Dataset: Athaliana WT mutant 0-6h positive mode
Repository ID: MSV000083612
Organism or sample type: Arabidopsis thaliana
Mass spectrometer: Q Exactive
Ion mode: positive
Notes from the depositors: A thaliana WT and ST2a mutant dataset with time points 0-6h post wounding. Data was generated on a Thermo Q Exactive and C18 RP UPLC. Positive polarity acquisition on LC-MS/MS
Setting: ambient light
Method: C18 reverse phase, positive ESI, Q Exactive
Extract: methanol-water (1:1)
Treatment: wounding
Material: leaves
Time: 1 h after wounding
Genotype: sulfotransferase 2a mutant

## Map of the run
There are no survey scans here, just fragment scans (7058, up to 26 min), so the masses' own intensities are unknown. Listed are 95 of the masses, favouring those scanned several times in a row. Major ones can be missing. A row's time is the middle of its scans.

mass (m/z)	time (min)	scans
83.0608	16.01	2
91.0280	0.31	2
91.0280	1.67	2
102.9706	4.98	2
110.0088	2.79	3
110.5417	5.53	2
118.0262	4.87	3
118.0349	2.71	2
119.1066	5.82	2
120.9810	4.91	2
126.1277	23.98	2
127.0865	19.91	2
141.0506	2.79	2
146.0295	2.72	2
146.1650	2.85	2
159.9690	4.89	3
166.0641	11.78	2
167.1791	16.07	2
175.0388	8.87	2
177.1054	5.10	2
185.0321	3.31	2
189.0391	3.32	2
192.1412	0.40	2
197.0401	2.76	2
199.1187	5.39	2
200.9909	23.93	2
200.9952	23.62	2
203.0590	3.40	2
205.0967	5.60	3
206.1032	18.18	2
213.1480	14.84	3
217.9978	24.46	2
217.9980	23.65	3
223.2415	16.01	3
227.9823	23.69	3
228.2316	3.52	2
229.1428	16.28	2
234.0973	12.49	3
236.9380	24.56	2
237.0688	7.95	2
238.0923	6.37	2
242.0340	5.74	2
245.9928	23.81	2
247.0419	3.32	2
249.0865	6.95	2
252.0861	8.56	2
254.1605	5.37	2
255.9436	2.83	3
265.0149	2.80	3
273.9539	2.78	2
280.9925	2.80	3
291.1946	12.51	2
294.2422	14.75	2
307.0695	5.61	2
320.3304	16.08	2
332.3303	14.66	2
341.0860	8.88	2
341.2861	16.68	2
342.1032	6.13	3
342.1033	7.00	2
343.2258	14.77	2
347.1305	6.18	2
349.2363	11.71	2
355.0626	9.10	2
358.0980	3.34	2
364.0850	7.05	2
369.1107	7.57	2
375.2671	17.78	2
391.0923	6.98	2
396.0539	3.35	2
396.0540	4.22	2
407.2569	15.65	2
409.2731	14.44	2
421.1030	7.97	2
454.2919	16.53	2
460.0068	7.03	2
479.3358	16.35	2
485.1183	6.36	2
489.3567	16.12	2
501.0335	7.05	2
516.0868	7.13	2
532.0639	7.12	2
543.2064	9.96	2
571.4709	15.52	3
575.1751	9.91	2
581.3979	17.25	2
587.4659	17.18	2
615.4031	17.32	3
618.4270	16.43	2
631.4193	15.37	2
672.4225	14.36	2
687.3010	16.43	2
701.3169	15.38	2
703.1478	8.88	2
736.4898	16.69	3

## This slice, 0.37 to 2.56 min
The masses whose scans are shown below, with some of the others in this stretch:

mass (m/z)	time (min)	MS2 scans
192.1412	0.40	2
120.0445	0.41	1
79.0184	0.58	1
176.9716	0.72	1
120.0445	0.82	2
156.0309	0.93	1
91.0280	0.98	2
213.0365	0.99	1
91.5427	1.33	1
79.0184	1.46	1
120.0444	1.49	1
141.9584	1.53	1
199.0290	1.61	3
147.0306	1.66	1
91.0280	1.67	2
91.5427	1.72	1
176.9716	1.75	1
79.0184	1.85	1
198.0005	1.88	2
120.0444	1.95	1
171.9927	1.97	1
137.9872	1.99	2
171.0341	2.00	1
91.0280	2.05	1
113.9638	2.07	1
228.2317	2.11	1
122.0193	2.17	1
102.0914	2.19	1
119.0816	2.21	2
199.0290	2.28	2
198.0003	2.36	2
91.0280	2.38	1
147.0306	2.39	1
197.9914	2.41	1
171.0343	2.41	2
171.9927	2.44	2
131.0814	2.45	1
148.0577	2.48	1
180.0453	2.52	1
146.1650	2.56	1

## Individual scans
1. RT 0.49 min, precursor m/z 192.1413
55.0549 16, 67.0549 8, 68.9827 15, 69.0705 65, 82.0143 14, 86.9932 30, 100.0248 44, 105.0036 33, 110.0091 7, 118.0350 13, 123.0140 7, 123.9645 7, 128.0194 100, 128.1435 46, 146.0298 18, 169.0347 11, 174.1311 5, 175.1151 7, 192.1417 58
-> The ion is C9H22NOS+. Much of the strong signal is not assigned to this ion.

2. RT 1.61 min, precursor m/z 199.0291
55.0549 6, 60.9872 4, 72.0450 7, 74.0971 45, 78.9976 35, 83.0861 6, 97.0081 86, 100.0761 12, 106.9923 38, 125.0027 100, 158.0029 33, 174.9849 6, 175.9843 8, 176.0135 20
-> Small ions: 72.0450 C3H6NO+, 55.0549 C4H7+.

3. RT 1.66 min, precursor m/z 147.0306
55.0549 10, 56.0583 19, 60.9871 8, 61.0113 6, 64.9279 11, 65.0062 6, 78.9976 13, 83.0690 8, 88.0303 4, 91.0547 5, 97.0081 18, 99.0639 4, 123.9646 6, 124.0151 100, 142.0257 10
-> Small ions: 55.0549 C4H7+.

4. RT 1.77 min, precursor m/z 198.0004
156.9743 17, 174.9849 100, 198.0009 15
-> Likely inorganic or metal-containing ion. (p = 0.80)

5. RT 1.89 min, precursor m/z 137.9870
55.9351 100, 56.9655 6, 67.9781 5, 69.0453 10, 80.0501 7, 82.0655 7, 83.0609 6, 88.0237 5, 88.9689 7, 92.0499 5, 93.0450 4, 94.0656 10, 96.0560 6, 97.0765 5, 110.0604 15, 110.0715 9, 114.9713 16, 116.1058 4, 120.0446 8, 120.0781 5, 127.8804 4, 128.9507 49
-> Likely inorganic or metal-containing ion. (p = 0.80)

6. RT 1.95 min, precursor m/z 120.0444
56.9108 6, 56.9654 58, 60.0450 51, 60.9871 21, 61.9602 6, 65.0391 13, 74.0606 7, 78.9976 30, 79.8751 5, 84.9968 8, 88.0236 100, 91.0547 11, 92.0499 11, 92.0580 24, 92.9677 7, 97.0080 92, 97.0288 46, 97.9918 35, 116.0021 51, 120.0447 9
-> Tentative composition C7H6NO+. The call may need more than this one scan. Much of the strong signal is not assigned to this ion.

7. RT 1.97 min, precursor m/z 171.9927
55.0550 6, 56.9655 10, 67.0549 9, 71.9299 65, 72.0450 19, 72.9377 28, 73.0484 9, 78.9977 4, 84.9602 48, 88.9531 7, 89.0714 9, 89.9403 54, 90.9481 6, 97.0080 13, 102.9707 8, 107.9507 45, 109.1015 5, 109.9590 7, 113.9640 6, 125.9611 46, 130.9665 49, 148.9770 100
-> Likely inorganic or metal-containing ion. (p = 0.80)

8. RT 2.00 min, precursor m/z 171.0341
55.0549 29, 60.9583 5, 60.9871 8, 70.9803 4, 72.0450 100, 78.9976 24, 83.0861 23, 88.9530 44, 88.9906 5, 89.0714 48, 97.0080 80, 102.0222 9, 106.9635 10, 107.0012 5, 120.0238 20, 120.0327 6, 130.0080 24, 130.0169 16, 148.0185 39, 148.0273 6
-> Small ions: 55.0549 C4H7+.

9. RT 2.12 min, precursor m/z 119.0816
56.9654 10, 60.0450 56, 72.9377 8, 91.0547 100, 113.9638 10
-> Tentative composition C4H11N2O2+. Much of the strong signal is not assigned to this ion.

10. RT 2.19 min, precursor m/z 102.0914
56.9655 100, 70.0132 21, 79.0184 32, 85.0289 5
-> The ion is C5H12NO+. A better scan would help confirm this. Much of the strong signal is not assigned to this ion.

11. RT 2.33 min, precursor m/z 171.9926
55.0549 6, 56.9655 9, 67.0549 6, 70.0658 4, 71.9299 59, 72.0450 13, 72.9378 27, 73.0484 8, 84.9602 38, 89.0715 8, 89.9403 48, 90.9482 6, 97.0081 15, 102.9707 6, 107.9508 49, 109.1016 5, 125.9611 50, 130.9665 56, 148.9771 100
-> Likely inorganic or metal-containing ion. (p = 0.80)

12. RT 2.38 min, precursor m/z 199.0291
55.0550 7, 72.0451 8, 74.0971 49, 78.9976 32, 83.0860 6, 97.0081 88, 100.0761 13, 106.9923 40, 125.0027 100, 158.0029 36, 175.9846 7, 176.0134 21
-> Small ions: 72.0451 C3H6NO+, 55.0550 C4H7+.

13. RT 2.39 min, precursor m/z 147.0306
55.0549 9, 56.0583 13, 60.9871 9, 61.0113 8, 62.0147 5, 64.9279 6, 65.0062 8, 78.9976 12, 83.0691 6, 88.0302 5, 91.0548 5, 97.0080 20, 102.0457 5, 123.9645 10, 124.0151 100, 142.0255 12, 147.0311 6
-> Small ions: 55.0549 C4H7+.

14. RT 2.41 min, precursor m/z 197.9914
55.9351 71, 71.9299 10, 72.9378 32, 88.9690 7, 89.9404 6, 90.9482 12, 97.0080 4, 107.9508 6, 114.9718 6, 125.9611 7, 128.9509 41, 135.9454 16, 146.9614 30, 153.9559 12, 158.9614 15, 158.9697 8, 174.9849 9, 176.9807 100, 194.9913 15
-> Likely inorganic or metal-containing ion. (p = 0.80)

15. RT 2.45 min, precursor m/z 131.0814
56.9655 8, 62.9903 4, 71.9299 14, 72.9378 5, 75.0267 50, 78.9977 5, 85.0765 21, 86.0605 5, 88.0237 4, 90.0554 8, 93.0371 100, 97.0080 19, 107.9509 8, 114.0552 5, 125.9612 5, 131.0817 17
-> Tentative composition C5H11N2O2+. Much of the strong signal is not assigned to this ion.

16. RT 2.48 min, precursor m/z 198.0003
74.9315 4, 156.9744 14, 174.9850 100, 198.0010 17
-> Likely inorganic or metal-containing ion. (p = 0.80)

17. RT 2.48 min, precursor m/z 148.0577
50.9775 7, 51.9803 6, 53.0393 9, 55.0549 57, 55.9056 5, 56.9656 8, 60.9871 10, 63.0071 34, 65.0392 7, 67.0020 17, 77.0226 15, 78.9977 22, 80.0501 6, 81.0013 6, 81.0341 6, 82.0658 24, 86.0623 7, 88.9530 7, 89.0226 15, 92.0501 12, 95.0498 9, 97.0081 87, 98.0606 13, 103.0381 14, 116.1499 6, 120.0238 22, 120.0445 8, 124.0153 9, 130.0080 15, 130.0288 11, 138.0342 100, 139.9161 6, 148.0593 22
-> Not annotated.

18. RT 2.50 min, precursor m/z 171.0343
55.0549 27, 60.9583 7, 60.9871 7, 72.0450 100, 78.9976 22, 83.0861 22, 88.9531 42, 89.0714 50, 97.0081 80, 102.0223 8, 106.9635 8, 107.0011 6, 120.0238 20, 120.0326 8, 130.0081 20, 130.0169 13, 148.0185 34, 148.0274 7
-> Small ions: 55.0549 C4H7+.

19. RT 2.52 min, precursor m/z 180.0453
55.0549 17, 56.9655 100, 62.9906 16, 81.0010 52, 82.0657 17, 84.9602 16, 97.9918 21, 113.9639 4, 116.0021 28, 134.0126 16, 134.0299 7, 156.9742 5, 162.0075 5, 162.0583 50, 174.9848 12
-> Likely calcium adduct ion: CaC8H12O2+. (p = 0.55)

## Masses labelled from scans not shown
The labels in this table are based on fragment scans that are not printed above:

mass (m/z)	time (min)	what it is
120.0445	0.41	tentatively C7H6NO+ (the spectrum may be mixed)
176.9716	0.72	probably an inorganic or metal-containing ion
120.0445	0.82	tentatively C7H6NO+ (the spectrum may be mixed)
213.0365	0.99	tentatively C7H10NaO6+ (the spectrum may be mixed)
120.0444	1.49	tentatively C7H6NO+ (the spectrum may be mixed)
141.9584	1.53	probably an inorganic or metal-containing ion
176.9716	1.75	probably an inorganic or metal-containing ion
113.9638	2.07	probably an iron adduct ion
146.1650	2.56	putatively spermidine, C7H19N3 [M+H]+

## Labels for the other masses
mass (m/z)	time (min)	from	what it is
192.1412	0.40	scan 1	probably C9H22NOS+ (the spectrum may be mixed)
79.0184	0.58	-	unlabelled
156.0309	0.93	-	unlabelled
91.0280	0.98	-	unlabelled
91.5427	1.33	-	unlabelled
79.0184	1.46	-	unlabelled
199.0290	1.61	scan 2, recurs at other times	unlabelled (perhaps background, or a peak's tail)
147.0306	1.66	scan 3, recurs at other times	unlabelled (perhaps background, or a peak's tail)
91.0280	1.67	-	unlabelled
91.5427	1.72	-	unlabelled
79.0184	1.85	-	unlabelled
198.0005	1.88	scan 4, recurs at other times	probably an inorganic or metal-containing ion (perhaps background, or a peak's tail)
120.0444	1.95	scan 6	tentatively C7H6NO+ (the spectrum may be mixed)
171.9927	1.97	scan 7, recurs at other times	probably an inorganic or metal-containing ion (perhaps background, or a peak's tail)
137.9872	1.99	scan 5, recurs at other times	probably an inorganic or metal-containing ion (perhaps background, or a peak's tail)
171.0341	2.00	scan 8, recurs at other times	unlabelled (perhaps background, or a peak's tail)
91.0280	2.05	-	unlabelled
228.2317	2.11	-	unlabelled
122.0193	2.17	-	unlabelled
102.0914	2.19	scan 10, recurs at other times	probably C5H12NO+ (the spectrum may be mixed) (perhaps background, or a peak's tail)
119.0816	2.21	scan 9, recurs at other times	tentatively C4H11N2O2+ (the spectrum may be mixed) (perhaps background, or a peak's tail)
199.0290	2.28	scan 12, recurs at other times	unlabelled (perhaps background, or a peak's tail)
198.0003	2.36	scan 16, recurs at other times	probably an inorganic or metal-containing ion (perhaps background, or a peak's tail)
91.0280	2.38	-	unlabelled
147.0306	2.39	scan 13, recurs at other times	unlabelled (perhaps background, or a peak's tail)
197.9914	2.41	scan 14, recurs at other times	probably an inorganic or metal-containing ion (perhaps background, or a peak's tail)
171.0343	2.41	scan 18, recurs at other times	unlabelled (perhaps background, or a peak's tail)
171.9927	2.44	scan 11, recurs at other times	probably an inorganic or metal-containing ion (perhaps background, or a peak's tail)
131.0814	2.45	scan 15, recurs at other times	tentatively C5H11N2O2+ (the spectrum may be mixed) (perhaps background, or a peak's tail)
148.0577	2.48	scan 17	unlabelled
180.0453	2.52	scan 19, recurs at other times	probably a calcium adduct ion (perhaps background, or a peak's tail)